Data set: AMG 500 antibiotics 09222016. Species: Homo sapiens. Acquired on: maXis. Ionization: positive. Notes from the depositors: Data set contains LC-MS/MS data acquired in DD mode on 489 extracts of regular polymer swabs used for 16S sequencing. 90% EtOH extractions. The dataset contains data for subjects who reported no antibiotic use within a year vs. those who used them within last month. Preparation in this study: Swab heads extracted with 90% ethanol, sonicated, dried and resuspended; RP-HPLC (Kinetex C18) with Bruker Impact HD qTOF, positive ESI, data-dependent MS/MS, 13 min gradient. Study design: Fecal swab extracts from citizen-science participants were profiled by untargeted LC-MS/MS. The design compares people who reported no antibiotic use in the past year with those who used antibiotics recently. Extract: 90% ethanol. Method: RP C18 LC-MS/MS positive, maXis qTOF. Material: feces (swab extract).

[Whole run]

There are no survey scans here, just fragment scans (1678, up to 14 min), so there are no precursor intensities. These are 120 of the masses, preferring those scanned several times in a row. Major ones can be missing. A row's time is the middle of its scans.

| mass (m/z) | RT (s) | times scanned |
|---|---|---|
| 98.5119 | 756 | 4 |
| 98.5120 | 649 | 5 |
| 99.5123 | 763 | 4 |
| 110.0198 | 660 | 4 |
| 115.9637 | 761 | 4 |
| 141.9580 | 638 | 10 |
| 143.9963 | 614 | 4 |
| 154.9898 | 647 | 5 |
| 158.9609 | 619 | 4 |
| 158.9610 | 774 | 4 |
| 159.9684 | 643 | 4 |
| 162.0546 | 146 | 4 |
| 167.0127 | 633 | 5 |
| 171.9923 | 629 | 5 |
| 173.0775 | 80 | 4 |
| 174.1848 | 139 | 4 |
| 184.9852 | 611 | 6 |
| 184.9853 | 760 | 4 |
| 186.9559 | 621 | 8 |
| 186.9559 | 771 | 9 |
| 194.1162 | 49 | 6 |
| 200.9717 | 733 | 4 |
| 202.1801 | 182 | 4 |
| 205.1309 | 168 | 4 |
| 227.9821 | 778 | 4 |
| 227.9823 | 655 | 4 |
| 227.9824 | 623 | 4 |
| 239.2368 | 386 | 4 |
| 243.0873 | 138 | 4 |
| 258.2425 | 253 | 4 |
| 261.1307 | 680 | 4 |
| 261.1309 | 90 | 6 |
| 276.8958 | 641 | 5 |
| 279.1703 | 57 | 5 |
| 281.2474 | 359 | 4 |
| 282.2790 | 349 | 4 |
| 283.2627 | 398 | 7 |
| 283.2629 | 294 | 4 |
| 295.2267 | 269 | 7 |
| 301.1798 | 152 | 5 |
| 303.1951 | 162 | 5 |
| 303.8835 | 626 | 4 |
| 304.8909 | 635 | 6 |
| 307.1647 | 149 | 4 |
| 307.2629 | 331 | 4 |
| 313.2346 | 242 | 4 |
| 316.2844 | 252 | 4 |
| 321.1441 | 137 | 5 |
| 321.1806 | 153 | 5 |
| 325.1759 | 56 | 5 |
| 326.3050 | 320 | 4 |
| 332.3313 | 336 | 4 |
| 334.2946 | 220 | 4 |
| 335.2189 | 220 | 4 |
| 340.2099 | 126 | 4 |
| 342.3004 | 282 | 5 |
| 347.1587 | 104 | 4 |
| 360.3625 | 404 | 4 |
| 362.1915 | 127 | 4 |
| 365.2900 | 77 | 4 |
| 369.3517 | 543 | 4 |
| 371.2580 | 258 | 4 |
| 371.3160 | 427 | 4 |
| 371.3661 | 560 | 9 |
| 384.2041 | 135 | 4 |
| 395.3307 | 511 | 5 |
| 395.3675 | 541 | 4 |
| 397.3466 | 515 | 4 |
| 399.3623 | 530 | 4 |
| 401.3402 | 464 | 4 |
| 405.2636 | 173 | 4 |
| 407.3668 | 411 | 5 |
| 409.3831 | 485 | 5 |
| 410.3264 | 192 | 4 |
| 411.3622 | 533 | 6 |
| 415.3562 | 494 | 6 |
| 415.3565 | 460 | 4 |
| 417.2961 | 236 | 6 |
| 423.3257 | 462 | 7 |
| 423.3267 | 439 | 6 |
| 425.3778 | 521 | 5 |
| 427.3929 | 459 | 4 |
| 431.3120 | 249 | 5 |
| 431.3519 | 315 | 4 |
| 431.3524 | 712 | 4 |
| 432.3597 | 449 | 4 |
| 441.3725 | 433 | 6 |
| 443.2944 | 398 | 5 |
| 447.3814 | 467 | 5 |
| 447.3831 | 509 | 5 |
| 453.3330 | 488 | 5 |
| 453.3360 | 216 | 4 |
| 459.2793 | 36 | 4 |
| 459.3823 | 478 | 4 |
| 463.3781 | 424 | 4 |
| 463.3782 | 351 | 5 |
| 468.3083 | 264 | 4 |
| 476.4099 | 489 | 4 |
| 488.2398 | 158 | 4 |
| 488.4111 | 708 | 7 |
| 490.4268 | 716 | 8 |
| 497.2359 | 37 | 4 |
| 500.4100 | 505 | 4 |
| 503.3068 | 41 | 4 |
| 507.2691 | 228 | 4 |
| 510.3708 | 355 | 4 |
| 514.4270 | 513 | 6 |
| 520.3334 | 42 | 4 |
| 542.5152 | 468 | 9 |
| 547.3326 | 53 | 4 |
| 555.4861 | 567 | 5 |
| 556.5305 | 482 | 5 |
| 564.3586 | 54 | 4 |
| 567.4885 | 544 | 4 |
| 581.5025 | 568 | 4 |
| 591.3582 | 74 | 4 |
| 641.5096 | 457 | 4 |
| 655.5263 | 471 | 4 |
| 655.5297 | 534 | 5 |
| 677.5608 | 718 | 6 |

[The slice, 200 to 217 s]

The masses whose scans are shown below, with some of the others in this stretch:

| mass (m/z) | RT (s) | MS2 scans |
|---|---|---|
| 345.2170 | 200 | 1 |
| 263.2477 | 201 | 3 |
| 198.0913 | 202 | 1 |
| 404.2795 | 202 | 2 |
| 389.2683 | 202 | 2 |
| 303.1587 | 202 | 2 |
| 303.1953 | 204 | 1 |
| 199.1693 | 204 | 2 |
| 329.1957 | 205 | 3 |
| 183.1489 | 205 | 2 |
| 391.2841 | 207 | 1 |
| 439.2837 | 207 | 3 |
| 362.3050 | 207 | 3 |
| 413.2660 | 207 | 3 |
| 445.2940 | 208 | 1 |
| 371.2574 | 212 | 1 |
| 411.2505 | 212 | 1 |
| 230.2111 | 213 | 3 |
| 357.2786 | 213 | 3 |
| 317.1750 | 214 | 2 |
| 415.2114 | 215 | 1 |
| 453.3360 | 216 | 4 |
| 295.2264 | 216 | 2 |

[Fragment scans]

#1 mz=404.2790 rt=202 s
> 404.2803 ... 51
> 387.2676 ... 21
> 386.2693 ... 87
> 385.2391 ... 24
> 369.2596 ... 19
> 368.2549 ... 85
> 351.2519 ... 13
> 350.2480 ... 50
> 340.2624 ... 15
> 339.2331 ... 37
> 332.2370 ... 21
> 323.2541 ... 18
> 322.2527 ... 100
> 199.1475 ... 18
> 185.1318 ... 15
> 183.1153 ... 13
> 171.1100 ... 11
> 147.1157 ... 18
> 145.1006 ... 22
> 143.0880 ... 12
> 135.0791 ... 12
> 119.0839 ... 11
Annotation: The ion is C24H38NO4+. (p = 1.00)

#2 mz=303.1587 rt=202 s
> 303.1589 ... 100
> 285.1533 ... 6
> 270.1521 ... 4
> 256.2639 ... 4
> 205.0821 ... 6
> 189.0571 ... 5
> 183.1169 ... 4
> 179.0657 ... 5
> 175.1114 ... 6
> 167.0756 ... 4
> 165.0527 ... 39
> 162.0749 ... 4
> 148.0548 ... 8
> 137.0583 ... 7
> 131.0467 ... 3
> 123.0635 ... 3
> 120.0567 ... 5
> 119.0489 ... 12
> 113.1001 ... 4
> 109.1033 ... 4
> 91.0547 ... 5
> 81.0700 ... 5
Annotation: Fragments: 175.1114 C12H15O+, 137.0583 C8H9O2+, 119.0489 C8H7O+. The ion is C18H23O4+.

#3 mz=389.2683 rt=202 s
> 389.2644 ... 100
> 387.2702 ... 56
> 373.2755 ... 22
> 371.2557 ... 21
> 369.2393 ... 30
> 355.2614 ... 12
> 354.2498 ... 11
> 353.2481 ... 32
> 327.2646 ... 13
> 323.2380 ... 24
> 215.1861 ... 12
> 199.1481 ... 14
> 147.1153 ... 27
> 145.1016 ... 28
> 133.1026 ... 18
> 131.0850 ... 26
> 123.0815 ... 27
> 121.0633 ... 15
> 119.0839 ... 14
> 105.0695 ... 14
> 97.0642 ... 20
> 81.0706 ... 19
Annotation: Neutral losses: H2O to 371.2557. Fragments with one fitting formula: 131.0850 C10H11+, 105.0695 C8H9+, 97.0642 C6H9O+.

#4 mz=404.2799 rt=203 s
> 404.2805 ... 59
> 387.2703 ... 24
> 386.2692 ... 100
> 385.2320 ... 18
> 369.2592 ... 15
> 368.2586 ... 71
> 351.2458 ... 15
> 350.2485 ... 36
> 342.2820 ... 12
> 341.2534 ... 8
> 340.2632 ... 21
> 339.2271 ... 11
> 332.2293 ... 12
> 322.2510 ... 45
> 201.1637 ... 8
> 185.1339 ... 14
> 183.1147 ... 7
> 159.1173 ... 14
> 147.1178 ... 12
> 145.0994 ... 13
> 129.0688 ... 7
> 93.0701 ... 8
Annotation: Neutral losses: H2O to 386.2692, 2 H2O to 368.2586, 3 H2O to 350.2485, CH2O2 + H2O to 340.2632. Fragments with one fitting formula: 129.0688 C10H9+, 93.0701 C7H9+. Tentative formulas, best first: C24H38NO4+ 0.94. Top candidate: [M+H]+ of C24H37NO4.

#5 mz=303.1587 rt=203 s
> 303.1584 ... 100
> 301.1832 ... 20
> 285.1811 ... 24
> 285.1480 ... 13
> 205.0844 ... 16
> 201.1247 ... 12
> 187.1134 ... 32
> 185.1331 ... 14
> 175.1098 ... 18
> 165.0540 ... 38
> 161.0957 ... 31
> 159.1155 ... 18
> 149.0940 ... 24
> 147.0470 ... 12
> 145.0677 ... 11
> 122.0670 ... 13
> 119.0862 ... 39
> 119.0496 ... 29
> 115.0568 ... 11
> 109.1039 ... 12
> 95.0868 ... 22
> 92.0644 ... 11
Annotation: Neutral losses: H2O to 285.1480. Fragment formulas: 165.0540 C9H9O3+, 161.0957 C11H13O+, 119.0496 C8H7O+. Best ion formula, uncertain: C18H23O4+.

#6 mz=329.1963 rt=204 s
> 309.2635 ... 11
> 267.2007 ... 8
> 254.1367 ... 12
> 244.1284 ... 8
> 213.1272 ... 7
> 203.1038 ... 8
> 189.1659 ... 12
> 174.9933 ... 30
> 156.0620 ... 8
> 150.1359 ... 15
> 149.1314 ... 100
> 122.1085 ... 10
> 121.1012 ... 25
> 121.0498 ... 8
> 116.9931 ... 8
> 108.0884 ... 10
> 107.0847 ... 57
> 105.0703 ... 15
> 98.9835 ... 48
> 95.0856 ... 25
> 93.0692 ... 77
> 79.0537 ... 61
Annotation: C17H29O6+; most likely C17H28O6 as [M+H]+. No structure assigned. This scan alone may not settle the call. (p = 0.88)

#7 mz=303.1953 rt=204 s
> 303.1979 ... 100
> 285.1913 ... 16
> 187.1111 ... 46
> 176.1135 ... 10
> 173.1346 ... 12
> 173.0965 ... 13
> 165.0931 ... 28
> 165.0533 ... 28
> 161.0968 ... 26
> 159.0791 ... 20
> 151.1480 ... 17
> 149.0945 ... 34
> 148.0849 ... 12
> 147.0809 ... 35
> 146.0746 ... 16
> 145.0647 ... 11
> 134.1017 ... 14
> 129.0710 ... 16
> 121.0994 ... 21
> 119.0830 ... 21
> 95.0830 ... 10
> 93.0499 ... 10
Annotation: Fragments with one fitting formula: 151.1480 C11H19+.

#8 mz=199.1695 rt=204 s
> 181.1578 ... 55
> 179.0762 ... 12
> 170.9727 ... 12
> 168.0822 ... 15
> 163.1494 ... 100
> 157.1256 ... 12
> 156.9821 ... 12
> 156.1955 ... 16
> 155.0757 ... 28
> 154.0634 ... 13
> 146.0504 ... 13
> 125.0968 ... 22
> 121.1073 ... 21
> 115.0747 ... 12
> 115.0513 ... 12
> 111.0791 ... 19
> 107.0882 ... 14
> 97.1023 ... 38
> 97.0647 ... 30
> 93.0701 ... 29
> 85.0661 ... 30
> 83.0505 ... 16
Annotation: Neutral losses: H2O to 181.1578. Fragments: 181.1578 C12H21O+, 111.0791 C7H11O+, 97.0647 C6H9O+, 93.0701 C7H9+. The ion is C12H23O2+.

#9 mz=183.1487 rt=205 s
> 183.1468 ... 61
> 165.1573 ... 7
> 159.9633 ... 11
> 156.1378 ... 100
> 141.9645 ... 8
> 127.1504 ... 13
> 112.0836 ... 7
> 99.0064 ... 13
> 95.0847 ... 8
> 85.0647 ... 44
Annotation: Neutral losses: HCN to 156.1378. Fragments with one fitting formula: 156.1378 C9H18NO+, 95.0847 C7H11+, 85.0647 C5H9O+. Tentative formulas, best first: C10H19N2O+ 0.41.

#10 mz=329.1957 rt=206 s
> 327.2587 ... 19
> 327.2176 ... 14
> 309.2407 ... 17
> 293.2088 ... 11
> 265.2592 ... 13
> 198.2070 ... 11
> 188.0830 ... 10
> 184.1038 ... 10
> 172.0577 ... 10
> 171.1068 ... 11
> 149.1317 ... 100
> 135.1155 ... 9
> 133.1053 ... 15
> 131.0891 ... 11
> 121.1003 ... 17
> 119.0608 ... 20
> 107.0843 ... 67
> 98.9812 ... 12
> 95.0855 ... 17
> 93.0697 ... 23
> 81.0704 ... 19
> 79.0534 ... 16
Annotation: Neutral losses: C6H12O6 to 149.1317. C17H29O6+; most likely C17H28O6 as [M+H]+. No structure assigned. (p = 0.72)

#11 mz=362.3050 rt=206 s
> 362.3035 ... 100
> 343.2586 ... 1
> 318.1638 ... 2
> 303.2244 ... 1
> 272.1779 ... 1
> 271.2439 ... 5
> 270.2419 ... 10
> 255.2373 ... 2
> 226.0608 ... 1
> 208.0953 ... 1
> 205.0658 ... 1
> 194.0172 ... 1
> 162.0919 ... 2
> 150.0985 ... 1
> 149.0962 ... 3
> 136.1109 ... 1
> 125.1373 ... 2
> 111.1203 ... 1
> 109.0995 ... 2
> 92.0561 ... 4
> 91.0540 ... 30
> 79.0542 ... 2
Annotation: Assigned ions: 270.2419 C16H32NO2+, 149.0962 C10H13O+, 91.0540 C7H7+. The ion is C23H40NO2+. (p = 0.98)

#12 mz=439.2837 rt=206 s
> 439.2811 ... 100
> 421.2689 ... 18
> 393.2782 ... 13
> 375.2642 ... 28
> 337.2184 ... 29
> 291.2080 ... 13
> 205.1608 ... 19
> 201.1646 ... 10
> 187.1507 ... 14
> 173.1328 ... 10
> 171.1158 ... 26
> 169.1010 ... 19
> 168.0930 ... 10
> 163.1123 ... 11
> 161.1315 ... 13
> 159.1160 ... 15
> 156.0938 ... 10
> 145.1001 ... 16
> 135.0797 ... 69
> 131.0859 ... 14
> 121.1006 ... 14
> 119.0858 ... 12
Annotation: Neutral losses: CH2O2 to 393.2782. Assigned product ions: 171.1158 C13H15+, 169.1010 C13H13+, 145.1001 C11H13+, 135.0797 C9H11O+. The ion is C28H39O4+.

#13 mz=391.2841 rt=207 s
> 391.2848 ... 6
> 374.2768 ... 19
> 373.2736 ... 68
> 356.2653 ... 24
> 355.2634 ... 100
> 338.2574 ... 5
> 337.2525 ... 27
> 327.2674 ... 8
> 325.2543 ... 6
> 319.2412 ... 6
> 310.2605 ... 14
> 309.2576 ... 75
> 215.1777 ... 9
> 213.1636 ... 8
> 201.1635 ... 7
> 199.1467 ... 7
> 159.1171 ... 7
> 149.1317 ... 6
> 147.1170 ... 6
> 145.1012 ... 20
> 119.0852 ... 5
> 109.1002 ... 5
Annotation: Neutral losses: H2O (water) to 373.2736, H4O2 (two waters) to 355.2634. [M+H]+, C24H38O4, CC(CCC(=O)O)C1CCC2C3CCC4CC(O)CCC4(C)C3CC(=O)C12C, 12-Ketolithocholic acid [level 2]

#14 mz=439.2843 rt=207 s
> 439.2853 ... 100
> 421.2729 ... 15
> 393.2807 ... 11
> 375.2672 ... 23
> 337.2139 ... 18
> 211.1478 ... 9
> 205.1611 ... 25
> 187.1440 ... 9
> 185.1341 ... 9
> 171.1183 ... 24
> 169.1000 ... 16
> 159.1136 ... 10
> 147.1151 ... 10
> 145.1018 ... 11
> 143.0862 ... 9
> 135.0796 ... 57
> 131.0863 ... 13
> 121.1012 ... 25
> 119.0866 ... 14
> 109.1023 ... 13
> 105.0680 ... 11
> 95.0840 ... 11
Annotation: Neutral losses: H2O to 421.2729, CH2O2 + H2O to 375.2672. Fragments with one fitting formula: 169.1000 C13H13+, 121.1012 C9H13+.

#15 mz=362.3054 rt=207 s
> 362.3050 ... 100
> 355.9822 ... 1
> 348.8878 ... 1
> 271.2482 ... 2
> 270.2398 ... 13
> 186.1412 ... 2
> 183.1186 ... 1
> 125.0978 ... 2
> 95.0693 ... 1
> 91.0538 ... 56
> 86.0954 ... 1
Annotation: The ion is C23H40NO2+. This scan alone may not settle the call. (p = 0.96)

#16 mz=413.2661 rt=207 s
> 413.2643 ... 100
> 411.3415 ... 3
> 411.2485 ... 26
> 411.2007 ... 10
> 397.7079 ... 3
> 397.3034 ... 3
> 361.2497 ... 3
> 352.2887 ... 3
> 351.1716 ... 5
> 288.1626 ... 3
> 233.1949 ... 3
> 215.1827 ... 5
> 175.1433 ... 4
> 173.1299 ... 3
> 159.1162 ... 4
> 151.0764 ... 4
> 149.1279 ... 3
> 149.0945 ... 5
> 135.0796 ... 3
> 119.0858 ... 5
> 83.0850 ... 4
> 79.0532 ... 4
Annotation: Elutes with scan 13, and the two masses fit one molecule, C24H38O4, as [M+H]+ there and [M+Na]+ here. The ion is then C24H38NaO4+.

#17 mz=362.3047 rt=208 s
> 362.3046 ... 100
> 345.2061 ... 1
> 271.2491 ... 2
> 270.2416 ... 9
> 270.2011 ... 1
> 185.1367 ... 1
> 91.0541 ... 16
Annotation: [M]+ of C23H40NO2; a weak lead is C[N+](C)(CCCCCCCCCCCCCC(=O)O)Cc1ccccc1 or something close to it. (p = 0.59)

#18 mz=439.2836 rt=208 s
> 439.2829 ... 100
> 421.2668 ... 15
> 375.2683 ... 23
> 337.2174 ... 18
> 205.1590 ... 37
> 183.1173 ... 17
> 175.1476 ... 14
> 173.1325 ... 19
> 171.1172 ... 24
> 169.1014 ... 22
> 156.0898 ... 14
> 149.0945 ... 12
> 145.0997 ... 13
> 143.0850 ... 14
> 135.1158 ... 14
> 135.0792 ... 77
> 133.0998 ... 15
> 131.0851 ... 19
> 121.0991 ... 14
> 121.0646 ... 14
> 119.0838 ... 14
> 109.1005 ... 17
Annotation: The ion is C28H39O4+. This scan alone may not settle the call. (p = 0.92)

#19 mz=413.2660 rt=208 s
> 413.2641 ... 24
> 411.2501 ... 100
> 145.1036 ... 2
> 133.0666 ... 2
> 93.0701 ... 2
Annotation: Comes out with scan 13, and the two masses fit one molecule, C24H38O4, as [M+H]+ there and [M+Na]+ here. That would make the ion C24H38NaO4+.

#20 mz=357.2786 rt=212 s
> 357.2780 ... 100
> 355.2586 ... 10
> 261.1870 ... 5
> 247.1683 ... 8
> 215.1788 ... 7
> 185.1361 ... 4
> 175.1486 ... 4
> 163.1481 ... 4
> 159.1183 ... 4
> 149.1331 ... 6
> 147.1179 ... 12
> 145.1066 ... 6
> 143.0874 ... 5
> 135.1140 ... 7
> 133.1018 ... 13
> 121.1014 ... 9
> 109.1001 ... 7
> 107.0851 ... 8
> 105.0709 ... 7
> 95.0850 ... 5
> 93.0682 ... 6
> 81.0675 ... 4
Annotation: The ion is C24H37O2+.

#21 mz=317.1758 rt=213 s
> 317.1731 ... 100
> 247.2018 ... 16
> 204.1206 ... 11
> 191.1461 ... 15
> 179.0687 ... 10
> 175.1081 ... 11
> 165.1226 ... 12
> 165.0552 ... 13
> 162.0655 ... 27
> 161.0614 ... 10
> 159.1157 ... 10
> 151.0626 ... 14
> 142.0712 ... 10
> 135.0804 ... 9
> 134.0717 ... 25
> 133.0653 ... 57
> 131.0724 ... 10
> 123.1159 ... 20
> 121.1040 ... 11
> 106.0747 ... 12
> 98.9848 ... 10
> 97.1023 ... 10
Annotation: Best ion formula, uncertain: C19H25O4+. This scan alone may not settle the call.

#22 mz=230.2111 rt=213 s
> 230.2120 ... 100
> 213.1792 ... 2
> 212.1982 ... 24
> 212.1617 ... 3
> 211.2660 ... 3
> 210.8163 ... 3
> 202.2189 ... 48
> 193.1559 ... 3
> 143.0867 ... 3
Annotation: The ion is C13H28NO2+. This scan alone may not settle the call.

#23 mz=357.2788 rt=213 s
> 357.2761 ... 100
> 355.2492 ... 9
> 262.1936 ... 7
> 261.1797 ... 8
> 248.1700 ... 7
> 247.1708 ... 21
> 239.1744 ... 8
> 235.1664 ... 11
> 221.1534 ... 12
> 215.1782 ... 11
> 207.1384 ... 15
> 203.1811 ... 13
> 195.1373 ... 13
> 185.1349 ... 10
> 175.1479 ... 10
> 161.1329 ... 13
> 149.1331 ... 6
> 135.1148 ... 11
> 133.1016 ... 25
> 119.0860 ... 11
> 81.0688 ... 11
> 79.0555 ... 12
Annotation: The ion is C24H37O2+.

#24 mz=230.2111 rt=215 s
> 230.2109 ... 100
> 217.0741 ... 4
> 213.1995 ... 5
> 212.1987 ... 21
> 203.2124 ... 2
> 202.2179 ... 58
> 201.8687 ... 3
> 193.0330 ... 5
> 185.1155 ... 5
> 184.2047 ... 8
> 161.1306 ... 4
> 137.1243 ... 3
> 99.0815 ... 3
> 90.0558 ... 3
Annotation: Neutral losses: CH2O2 to 184.2047. The ion is C13H28NO2+. This scan alone may not settle the call.

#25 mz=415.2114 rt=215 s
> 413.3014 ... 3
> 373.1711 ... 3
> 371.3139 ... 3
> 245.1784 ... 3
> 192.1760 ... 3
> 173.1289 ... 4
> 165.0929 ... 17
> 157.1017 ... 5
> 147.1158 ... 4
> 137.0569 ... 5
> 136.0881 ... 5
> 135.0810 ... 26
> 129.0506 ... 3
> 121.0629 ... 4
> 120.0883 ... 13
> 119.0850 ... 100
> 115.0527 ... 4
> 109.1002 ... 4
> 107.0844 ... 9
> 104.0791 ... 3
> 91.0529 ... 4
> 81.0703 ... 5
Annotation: Peaks explained: 119.0850 C9H11+, 107.0844 C8H11+. C24H31O6+; most likely C24H30O6 as [M+H]+. No structure assigned. (p = 0.79)

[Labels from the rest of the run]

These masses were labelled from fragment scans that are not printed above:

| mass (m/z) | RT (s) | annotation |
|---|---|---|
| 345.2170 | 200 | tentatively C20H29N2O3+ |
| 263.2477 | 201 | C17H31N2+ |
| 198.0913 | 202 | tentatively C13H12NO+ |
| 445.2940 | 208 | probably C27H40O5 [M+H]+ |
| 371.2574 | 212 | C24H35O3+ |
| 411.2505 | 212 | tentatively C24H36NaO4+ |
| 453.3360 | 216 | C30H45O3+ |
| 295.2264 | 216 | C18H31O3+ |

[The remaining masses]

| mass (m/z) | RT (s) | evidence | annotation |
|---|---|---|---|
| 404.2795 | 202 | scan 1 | C24H38NO4+ |
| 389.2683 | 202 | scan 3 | unknown |
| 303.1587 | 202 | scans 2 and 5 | probably C18H23O4+ |
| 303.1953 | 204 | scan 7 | unknown |
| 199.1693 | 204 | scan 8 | probably C12H23O2+ |
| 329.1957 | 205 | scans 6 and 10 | probably C17H28O6 [M+H]+ |
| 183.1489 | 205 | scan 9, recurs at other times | unknown (perhaps background, or a peak's tail) |
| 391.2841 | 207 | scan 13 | putatively 12-Ketolithocholic acid, C24H38O4 [M+H]+ |
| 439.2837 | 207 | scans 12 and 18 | probably C28H39O4+ |
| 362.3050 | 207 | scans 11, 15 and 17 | tentatively C[N+](C)(CCCCCCCCCCCCCC(=O)O)Cc1ccccc1 or an isomer, C23H40NO2 [M]+ |
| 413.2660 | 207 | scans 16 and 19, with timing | probably [M+Na]+ of the molecule that gives 391.2841 (putatively 12-Ketolithocholic acid) |
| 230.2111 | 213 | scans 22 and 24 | probably C13H28NO2+ |
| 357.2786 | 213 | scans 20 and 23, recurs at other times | probably C24H37O2+ (perhaps background, or a peak's tail) |
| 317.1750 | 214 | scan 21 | tentatively C19H25O4+ |
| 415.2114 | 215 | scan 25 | probably C24H30O6 [M+H]+ |

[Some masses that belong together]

- At 207 s, 2 masses probably come from one molecule, putatively 12-Ketolithocholic acid (C24H38O4): 391.2841 [M+H]+ and 413.2660 [M+Na]+.